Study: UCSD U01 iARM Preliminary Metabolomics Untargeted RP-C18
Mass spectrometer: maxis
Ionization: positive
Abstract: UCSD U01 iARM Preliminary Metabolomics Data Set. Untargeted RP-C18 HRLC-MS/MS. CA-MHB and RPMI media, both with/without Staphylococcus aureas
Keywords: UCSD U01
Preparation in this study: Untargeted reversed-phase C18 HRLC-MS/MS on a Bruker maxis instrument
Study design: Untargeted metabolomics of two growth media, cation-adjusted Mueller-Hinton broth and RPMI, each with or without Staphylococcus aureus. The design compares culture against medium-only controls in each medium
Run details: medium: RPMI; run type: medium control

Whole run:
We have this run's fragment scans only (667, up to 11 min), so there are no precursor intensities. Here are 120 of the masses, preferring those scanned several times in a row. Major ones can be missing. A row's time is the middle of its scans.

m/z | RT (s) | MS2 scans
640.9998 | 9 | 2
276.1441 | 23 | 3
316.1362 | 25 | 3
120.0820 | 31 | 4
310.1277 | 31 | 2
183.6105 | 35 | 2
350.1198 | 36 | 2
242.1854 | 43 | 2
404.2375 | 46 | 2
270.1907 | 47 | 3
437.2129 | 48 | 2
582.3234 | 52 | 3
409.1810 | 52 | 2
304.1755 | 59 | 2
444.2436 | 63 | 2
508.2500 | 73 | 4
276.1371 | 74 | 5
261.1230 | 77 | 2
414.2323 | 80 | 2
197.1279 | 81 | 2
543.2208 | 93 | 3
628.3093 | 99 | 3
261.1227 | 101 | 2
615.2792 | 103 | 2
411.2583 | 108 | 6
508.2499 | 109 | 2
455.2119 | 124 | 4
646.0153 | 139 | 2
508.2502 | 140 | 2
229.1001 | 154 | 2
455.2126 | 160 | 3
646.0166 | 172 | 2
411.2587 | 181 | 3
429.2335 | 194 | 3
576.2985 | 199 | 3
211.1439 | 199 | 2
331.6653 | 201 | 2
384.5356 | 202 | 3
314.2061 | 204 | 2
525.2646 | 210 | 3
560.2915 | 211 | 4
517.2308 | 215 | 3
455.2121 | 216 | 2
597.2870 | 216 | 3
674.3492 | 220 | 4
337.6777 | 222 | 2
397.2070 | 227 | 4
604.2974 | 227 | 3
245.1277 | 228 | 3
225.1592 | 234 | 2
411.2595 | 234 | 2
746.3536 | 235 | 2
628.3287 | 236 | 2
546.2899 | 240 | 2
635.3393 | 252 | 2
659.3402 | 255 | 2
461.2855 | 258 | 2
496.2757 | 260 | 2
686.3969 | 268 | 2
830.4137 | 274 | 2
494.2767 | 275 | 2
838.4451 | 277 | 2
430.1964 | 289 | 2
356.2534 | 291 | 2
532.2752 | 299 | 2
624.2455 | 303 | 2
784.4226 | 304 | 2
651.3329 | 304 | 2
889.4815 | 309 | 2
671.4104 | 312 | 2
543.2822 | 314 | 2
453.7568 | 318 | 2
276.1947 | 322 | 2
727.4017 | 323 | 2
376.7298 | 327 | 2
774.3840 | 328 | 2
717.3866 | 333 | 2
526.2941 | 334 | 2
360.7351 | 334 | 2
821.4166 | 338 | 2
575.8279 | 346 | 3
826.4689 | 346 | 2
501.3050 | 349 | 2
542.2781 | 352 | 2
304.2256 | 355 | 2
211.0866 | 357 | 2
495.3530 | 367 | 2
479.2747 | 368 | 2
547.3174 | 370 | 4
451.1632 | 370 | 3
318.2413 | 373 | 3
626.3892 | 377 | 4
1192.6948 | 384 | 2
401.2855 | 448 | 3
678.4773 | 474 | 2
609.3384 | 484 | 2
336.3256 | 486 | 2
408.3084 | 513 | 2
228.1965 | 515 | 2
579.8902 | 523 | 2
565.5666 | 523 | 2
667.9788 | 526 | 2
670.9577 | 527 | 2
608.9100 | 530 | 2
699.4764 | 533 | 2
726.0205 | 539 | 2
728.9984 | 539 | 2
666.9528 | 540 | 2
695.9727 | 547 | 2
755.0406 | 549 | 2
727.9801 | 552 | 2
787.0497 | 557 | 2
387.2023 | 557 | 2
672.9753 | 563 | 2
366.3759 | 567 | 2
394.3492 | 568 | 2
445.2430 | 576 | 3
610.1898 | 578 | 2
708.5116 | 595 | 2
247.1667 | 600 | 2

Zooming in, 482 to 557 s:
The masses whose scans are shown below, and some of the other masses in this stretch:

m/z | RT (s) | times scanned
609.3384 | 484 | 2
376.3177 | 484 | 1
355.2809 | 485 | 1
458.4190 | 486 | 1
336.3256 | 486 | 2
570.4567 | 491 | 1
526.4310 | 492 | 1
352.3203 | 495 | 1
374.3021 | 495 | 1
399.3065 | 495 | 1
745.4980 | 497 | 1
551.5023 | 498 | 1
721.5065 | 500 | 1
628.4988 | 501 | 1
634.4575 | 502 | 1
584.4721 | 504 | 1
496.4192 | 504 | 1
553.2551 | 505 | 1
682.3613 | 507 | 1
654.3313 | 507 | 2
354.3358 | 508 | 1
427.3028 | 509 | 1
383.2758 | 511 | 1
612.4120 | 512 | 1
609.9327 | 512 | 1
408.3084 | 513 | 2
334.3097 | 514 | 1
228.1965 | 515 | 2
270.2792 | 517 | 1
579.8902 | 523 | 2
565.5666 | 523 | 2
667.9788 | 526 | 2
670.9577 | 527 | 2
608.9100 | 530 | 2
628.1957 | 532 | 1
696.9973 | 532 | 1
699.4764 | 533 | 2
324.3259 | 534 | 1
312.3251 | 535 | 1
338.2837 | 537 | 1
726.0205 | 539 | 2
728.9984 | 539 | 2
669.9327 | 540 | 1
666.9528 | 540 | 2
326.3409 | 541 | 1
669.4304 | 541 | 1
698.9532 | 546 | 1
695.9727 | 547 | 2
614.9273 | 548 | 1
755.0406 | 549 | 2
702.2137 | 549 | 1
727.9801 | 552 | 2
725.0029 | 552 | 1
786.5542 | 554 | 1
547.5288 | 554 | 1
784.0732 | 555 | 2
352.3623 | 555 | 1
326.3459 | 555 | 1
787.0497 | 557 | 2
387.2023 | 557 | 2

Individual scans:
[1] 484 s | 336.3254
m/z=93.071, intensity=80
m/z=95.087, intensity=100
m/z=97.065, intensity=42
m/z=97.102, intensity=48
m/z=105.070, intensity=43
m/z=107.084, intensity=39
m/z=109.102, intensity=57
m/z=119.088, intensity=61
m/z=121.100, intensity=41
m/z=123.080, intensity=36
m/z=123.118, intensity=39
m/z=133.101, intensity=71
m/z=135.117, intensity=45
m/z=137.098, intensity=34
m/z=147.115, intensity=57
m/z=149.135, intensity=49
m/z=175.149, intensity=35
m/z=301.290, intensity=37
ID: A weak lead: FA 22:2 amide, C22H41NO, [M+H]+. A better scan would help confirm this.
Peaks:
93.071 C7H9+
95.087 C7H11+
97.065 C6H9O+
97.102 C7H13+
105.070 C8H9+
107.084 C8H11+
109.102 C8H13+
119.088 C9H11+
121.100 C9H13+
123.080 C8H11O+
123.118 C9H15+
133.101 C10H13+
135.117 C10H15+
137.098 C9H13O+
175.149 C13H19+
301.290 C22H37+ (loss of H2O + NH3)

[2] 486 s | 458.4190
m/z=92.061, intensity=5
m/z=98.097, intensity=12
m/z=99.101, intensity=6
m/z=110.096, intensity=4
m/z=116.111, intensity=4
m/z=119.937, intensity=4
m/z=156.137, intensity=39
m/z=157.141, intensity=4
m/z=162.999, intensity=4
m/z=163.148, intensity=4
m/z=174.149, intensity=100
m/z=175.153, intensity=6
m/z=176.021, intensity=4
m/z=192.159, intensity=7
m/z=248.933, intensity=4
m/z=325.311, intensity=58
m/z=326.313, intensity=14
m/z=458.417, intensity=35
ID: Likely formula C27H55NO4 ([M+H]+, ion C27H56NO4+).
Possible structures for C27H55NO4 [M+H]+ (probability):
0.10 CCCCCCCCCCCCCCCCCC(=O)OC(C)CN(CC(C)O)CC(C)O (in silico)
0.90 something else
Peaks:
98.097 C6H12N+
156.137 C9H18NO+
174.149 C9H20NO2+
192.159 C9H22NO3+
325.311 C21H41O2+

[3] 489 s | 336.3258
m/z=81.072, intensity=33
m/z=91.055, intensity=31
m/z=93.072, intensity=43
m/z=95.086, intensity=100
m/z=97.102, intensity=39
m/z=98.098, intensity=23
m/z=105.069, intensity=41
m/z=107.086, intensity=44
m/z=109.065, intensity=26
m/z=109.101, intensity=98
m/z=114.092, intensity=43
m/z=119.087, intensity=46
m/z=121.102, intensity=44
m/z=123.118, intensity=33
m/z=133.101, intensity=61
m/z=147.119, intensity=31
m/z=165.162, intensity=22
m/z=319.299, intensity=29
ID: A weak lead: FA 22:2 amide, C22H41NO, [M+H]+.
Peaks:
81.072 C6H9+
91.055 C7H7+
93.072 C7H9+
95.086 C7H11+
97.102 C7H13+
98.098 C6H12N+
105.069 C8H9+
107.086 C8H11+
109.065 C7H9O+
109.101 C8H13+
114.092 C6H12NO+
119.087 C9H11+
121.102 C9H13+
123.118 C9H15+
133.101 C10H13+
147.119 C11H15+
319.299 C22H39O+ (loss of NH3)

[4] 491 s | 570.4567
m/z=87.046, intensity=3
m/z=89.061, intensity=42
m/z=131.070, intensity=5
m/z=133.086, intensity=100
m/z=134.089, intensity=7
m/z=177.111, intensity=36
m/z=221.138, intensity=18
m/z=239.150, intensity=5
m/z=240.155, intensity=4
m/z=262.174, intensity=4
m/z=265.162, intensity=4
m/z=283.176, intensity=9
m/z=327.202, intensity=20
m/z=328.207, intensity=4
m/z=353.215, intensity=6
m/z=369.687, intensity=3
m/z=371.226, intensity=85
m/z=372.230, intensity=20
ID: Likely formula C29H60O9 ([M+NH4]+, ion C29H64NO9+). Class: Organooxygen compounds.
Possible structures for C29H60O9 [M+NH4]+ (probability):
0.26 CCCCCCCCCCCC(C)OCCOCCOCCOCCOCCOCCOCCOCCO
0.14 CCCCCCCCCCCCCOCCOCCOCCOCCOCCOCCOCCOCCO
0.04 CCCCCCCCCCC(CC)OCCOCCOCCOCCOCCOCCOCCOCCO (in silico)
0.03 CCCCCCC(CCCCCC)OCCOCCOCCOCCOCCOCCOCCOCCO (in silico)
0.53 something else
Peaks:
89.061 C4H9O2+
131.070 C6H11O3+
133.086 C6H13O3+
177.111 C8H17O4+
221.138 C10H21O5+
239.150 C10H23O6+
283.176 C12H27O7+
327.202 C14H31O8+
371.226 C16H35O9+

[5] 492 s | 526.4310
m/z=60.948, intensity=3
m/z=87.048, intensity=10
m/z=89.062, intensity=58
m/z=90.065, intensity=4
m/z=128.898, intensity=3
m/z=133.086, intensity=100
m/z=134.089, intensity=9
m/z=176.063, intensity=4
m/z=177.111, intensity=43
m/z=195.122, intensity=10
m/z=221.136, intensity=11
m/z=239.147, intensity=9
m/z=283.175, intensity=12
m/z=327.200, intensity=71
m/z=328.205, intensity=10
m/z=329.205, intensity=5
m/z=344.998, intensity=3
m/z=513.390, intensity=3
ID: Likely formula C27H56O8 ([M+NH4]+, ion C27H60NO8+). Class: Organooxygen compounds.
Possible structures for C27H56O8 [M+NH4]+ (probability):
0.19 CCCCCCCCCCCCCOCCOCCOCCOCCOCCOCCOCCO
0.10 CCCCCCCCCCCC(C)OCCOCCOCCOCCOCCOCCOCCO (in silico)
0.71 something else
Peaks:
195.122 C8H19O5+
283.175 C12H27O7+
327.200 C14H31O8+

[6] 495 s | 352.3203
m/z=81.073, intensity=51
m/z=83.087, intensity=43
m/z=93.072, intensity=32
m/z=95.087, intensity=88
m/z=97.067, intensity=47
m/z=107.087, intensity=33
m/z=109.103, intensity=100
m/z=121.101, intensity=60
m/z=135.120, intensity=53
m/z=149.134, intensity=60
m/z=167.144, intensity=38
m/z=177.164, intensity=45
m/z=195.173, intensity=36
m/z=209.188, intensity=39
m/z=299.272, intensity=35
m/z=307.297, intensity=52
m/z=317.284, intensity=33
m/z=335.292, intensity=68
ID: Mass differences fit H2O + NH3 to 317.284, CH3NO to 307.297. Ranked ion formulas (unconfirmed): C22H42NO2+ 0.83. If right, neutral C22H41NO2, [M+H]+. Assuming C22H42NO2+: assigned product ions: 335.292 C22H39O2+, 317.284 C22H37O+, 307.297 C21H39O+, 299.272 C22H35+, 195.173 C13H23O+, 177.164 C13H21+, 167.144 C11H19O+, 149.134 C11H17+, 121.101 C9H13+, 109.103 C8H13+, 107.087 C8H11+, 95.087 C7H11+, 93.072 C7H9+, 83.087 C6H11+. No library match. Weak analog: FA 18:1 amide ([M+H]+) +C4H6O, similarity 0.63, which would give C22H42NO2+.

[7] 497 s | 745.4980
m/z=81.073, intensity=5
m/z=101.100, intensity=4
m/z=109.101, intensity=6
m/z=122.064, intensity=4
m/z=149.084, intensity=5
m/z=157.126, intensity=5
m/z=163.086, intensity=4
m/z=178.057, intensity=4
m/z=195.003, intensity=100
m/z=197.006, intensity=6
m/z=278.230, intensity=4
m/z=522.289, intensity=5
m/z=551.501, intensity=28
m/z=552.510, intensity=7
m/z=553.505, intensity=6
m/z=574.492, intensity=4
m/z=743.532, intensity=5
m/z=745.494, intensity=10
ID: Ion formula probably C38H75NaO10P+.
Peaks:
109.101 C8H13+
195.003 C3H9NaO6P+
745.494 C38H75NaO10P+ precursor

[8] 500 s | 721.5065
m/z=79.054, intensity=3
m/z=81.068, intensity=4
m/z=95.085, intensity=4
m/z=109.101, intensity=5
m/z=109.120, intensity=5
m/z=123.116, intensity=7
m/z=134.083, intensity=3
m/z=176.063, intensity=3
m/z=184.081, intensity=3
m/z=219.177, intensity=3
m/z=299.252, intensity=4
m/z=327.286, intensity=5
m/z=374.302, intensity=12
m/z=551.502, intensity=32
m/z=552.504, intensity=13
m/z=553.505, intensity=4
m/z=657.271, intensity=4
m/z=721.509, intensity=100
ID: Ion formula probably C36H74NaO12+. Another ion of the same compound would help confirm this.
Peaks:
219.177 C15H23O+
721.509 C36H74NaO12+ precursor

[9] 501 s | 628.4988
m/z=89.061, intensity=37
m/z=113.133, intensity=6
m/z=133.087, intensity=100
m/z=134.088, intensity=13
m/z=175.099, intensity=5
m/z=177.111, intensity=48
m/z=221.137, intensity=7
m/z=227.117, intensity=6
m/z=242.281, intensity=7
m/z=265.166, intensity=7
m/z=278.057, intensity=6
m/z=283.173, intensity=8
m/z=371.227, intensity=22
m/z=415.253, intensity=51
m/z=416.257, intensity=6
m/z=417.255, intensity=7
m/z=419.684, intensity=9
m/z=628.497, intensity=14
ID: Ion formula probably C32H70NO10+. A better scan would help confirm this.
Possible structures for C32H66O10 [M+NH4]+ (probability):
0.30 CCCCCCCCCCCCCCOCCOCCOCCOCCOCCOCCOCCOCCOCCO
0.04 CC(C)(C)OCCCCCCCCCCCCOCCOCCOCCOCCOCCOCCOCCOCCO
0.66 something else
Peaks:
89.061 C4H9O2+
113.133 C8H17+
133.087 C6H13O3+
175.099 C8H15O4+
177.111 C8H17O4+
221.137 C10H21O5+
265.166 C12H25O6+
371.227 C16H35O9+
415.253 C18H39O10+
628.497 C32H70NO10+ precursor

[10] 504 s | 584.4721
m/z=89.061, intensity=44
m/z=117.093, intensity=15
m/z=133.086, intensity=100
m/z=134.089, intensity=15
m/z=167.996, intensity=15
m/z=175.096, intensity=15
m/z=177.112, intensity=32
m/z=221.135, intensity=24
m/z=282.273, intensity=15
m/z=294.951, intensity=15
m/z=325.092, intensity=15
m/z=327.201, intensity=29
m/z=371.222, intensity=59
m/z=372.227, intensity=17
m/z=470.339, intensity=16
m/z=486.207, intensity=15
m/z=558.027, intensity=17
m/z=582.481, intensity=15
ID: [M+NH4]+ of C30H62O9; a weak lead is CCCCCCCCCCCCCCOCCOCCOCCOCCOCCOCCOCCOCCO or something close to it.

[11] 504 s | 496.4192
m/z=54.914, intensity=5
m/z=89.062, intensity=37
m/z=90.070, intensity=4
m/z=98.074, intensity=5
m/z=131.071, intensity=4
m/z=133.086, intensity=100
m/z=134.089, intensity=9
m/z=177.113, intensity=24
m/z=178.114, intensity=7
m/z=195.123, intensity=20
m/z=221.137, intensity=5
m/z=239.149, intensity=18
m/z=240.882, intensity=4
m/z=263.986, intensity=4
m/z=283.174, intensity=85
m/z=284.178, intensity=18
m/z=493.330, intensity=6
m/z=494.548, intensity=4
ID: Ion formula probably C26H58NO7+.
Possible structures for C26H54O7 [M+NH4]+ (probability):
0.14 3,6,9,12,15,18-Hexaoxadotriacontan-1-ol, CCCCCCCCCCCCCCOCCOCCOCCOCCOCCOCCO
0.12 CCCCCCCCCCCCC(C)OCCOCCOCCOCCOCCOCCO (in silico)
0.74 something else
Peaks:
131.071 C6H11O3+
195.123 C8H19O5+
239.149 C10H23O6+
283.174 C12H27O7+

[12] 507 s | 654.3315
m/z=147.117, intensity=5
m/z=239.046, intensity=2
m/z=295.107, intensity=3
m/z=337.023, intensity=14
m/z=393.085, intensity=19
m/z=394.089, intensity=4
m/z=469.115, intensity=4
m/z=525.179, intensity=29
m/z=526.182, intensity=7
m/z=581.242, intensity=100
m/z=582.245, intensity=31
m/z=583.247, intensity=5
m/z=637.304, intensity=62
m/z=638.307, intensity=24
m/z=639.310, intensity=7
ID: Mass differences fit NH3 to 637.304. Ranked ion formulas (unconfirmed): C42H44N3O4+ 0.15; C36H48NO10+ 0.12. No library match.

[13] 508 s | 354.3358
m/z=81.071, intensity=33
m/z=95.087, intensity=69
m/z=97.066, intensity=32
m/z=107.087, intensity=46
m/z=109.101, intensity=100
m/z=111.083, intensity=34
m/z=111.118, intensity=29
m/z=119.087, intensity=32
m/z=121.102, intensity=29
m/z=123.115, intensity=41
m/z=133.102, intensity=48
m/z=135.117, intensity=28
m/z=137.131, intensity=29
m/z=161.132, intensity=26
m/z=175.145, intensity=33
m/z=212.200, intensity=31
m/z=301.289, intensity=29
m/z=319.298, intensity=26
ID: Likely formula C22H43NO2 ([M+H]+, ion C22H44NO2+).
Peaks:
81.071 C6H9+
95.087 C7H11+
97.066 C6H9O+
107.087 C8H11+
109.101 C8H13+
111.118 C8H15+
119.087 C9H11+
121.102 C9H13+
133.102 C10H13+
135.117 C10H15+
137.131 C10H17+
161.132 C12H17+
212.200 C13H26NO+
301.289 C22H37+ (loss of 2 H2O + NH3)
319.298 C22H39O+ (loss of H2O + NH3)

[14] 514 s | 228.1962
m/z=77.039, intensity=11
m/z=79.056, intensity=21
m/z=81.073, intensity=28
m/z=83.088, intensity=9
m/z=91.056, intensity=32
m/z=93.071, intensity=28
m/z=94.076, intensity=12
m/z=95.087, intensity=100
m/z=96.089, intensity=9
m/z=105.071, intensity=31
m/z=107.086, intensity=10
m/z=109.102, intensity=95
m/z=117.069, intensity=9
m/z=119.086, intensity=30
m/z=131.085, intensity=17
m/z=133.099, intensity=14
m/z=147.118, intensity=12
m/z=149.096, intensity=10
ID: Likely formula C13H22O2 ([M+NH4]+, ion C13H26NO2+).
Peaks:
77.039 C6H5+
79.056 C6H7+
91.056 C7H7+
93.071 C7H9+
95.087 C7H11+
105.071 C8H9+
107.086 C8H11+
109.102 C8H13+
117.069 C9H9+
119.086 C9H11+
147.118 C11H15+

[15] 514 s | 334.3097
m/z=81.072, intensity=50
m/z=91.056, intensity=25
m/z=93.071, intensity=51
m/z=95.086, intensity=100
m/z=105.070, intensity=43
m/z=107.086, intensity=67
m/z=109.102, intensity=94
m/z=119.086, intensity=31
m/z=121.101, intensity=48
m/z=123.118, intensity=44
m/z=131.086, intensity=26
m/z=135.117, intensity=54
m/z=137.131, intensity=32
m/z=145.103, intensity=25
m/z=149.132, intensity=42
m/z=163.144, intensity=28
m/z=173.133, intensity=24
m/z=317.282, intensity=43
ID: Ion formula probably C22H40NO+.
Peaks:
91.056 C7H7+
93.071 C7H9+
95.086 C7H11+
105.070 C8H9+
107.086 C8H11+
109.102 C8H13+
119.086 C9H11+
121.101 C9H13+
123.118 C9H15+
131.086 C10H11+
135.117 C10H15+
137.131 C10H17+
145.103 C11H13+
149.132 C11H17+
173.133 C13H17+
317.282 C22H37O+ (loss of NH3)

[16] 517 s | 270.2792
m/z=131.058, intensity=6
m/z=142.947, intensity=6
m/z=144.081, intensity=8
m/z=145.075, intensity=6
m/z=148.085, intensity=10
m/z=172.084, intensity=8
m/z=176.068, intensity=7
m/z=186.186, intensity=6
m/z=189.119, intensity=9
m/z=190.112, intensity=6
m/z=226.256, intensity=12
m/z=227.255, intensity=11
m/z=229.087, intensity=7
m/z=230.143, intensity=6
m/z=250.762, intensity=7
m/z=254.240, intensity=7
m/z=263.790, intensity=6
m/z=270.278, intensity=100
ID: Ion formula probably C17H36NO+.

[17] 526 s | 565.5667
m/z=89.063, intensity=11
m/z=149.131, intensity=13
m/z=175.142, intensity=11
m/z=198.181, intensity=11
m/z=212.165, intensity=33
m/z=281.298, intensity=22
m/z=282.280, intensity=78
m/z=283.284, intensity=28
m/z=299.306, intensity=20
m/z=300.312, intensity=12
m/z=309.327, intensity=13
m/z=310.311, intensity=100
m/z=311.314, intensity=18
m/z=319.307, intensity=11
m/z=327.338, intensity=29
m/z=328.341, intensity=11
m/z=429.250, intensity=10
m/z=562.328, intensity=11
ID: Ion formula probably C36H73N2O2+.
Possible structures for C36H72N2O2 [M+H]+ (probability):
0.29 N-[2-(hexadecanoylamino)ethyl]octadecanamide, CCCCCCCCCCCCCCCCCC(=O)NCCNC(=O)CCCCCCCCCCCCCCC
0.12 N-[4-(hexadecanoylamino)butyl]hexadecanamide, CCCCCCCCCCCCCCCC(=O)NCCCCNC(=O)CCCCCCCCCCCCCCC
0.59 something else
Peaks:
212.165 C12H22NO2+
281.298 C18H37N2+
282.280 C18H36NO+
299.306 C18H39N2O+
309.327 C20H41N2+
310.311 C20H40NO+
327.338 C20H43N2O+

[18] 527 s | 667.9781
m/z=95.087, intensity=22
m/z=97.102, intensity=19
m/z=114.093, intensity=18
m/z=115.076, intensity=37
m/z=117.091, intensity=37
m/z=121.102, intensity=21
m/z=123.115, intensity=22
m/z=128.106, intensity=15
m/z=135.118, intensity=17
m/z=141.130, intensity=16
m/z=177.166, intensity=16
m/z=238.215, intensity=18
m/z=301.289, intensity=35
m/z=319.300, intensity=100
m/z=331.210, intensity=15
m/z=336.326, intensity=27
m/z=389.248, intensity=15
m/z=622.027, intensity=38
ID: By mass alone: 121.102 C9H13+, 97.102 C7H13+, 95.087 C7H11+. Formula: undetermined. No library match.

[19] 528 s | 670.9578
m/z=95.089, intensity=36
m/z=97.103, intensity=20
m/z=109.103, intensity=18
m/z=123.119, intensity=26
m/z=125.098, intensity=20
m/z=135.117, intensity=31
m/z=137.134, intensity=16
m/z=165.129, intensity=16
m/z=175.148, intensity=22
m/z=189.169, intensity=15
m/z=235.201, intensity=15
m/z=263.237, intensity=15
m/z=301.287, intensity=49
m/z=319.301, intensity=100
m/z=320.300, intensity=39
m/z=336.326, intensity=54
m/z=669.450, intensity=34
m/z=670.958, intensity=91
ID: By mass alone: 137.134 C10H17+, 109.103 C8H13+, 97.103 C7H13+. Formula: undetermined. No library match.

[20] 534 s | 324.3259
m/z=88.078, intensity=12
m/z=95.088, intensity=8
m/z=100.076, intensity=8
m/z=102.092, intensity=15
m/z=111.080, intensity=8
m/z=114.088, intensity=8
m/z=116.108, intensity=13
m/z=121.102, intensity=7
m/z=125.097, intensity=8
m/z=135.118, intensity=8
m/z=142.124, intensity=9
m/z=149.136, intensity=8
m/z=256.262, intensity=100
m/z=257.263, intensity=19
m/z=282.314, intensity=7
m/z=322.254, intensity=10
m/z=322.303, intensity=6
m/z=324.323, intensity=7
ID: The ion is C21H42NO+.
Possible structures for C21H41NO [M+H]+ (probability):
0.14 N-cyclopentylhexadecanamide, CCCCCCCCCCCCCCCC(=O)NC1CCCC1
0.04 N-propyloctadec-9-enamide, CCCCCCCCC=CCCCCCCCC(=O)NCCC
0.82 something else
Peaks:
95.088 C7H11+
100.076 C5H10NO+
102.092 C5H12NO+
111.080 C7H11O+
116.108 C6H14NO+
121.102 C9H13+
125.097 C8H13O+
135.118 C10H15+
142.124 C8H16NO+
256.262 C16H34NO+ (loss of C5H8)
282.314 C19H40N+ (loss of C2H2O)
324.323 C21H42NO+ precursor

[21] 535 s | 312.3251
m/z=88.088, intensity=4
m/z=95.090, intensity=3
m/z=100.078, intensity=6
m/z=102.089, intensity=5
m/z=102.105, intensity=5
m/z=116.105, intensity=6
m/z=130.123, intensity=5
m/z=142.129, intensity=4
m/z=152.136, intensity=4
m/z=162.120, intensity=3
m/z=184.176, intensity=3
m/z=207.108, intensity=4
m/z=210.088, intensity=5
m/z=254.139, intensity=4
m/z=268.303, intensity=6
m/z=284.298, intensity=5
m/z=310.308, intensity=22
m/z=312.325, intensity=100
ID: Ion formula probably C20H42NO+. A better scan would help confirm this.

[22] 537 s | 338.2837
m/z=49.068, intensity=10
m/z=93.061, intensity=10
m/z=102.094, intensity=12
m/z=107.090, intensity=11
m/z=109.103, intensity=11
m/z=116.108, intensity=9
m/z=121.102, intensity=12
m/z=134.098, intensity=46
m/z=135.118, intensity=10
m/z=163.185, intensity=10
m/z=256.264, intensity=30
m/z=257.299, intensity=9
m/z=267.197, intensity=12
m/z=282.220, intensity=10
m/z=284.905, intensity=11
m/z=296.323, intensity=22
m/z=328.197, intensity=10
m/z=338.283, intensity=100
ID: Mass differences fit C4H8 to 282.220. By mass alone: 135.118 C10H15+, 121.102 C9H13+, 102.094 C5H12NO+. Formula: undetermined. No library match.

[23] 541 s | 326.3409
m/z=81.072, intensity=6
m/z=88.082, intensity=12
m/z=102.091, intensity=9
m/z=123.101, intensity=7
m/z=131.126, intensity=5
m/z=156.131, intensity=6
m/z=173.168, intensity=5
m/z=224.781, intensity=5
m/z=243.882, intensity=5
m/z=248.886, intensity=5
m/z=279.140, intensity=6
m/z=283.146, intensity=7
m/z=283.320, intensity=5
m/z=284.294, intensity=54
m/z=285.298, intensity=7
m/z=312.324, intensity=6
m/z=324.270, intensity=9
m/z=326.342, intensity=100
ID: Ion formula probably C21H44NO+.
Peaks:
102.091 C5H12NO+
284.294 C18H38NO+ (loss of C3H6)
312.324 C20H42NO+ (loss of CH2)
326.342 C21H44NO+ precursor

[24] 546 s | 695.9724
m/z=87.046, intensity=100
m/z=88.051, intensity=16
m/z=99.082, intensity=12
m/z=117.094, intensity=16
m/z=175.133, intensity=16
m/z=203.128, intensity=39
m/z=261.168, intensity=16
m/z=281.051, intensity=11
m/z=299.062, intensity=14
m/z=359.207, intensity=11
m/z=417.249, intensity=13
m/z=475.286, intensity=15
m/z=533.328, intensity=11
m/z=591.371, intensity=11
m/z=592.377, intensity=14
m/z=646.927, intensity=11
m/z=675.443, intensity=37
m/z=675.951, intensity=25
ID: By mass alone: 99.082 C6H11O+, 87.046 C4H7O2+. Formula: undetermined. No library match.

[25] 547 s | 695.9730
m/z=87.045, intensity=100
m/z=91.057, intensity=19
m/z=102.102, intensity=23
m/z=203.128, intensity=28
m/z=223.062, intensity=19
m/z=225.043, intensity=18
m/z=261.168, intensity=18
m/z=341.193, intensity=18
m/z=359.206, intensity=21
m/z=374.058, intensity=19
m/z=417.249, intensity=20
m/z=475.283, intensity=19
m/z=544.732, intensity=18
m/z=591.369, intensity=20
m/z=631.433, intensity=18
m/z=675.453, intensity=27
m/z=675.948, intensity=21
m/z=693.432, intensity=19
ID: By mass alone: 102.102 C4H12N3+, 87.045 C4H7O2+. Formula: undetermined. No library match.

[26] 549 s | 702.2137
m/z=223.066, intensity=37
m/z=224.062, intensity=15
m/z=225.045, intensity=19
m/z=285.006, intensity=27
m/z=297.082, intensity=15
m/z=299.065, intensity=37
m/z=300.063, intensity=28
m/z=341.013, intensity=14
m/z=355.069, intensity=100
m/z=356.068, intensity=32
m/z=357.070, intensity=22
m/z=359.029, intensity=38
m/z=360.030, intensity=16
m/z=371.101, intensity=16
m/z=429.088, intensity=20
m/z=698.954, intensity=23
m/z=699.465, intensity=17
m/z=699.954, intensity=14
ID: Likely siloxane background ion.

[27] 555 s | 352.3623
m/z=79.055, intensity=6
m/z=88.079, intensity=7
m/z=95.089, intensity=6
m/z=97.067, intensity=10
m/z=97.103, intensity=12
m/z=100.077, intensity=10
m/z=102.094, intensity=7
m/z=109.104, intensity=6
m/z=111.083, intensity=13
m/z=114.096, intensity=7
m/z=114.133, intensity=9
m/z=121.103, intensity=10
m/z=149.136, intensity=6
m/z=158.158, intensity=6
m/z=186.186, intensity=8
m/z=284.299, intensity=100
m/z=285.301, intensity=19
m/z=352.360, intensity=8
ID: Mass differences fit C5H8 to 284.299. By mass alone: 121.103 C9H13+, 97.103 C7H13+, 79.055 C6H7+. Formula: undetermined. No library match.

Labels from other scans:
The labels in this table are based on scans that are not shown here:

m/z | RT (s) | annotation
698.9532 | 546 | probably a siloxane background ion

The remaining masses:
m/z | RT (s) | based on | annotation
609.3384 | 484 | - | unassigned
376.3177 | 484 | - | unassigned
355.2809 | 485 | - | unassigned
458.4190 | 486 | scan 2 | probably C27H55NO4 [M+H]+
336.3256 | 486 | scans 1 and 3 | tentatively FA 22:2 amide, C22H41NO [M+H]+, usually a lab contaminant
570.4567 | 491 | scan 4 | probably C29H60O9 [M+NH4]+
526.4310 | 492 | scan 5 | probably C27H56O8 [M+NH4]+
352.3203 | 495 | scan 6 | unassigned
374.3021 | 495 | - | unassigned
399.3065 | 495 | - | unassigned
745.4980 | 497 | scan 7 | tentatively C38H75NaO10P+
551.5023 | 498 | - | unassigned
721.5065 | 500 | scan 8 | tentatively C36H74NaO12+
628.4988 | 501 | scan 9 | tentatively C32H70NO10+
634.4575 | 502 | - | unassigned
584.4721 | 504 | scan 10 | tentatively CCCCCCCCCCCCCCOCCOCCOCCOCCOCCOCCOCCOCCO or an isomer, C30H62O9 [M+NH4]+, usually a lab contaminant
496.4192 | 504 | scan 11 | tentatively C26H58NO7+
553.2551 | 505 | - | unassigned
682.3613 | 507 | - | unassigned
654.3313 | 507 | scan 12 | unassigned
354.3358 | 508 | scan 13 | probably C22H43NO2 [M+H]+
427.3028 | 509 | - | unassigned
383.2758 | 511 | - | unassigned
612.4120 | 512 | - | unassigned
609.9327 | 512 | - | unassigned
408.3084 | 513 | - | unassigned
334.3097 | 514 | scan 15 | tentatively C22H40NO+
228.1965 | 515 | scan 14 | probably C13H22O2 [M+NH4]+
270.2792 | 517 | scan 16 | tentatively C17H36NO+
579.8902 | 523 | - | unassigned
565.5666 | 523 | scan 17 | tentatively C36H73N2O2+
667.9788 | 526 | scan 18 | unassigned
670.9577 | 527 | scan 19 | unassigned
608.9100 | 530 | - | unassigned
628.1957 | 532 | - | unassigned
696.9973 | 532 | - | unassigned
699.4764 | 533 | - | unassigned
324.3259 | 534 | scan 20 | C21H42NO+
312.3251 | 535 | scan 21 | tentatively C20H42NO+
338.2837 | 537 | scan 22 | unassigned
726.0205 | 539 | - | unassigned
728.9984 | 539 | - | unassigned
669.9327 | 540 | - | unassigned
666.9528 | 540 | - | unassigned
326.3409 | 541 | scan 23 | tentatively C21H44NO+
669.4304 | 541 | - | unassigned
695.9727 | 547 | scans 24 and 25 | unassigned
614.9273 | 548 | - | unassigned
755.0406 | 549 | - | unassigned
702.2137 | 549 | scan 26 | probably a siloxane background ion
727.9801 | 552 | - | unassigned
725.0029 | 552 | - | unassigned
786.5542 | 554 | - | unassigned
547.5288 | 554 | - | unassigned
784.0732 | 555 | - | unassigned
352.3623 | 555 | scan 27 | unassigned
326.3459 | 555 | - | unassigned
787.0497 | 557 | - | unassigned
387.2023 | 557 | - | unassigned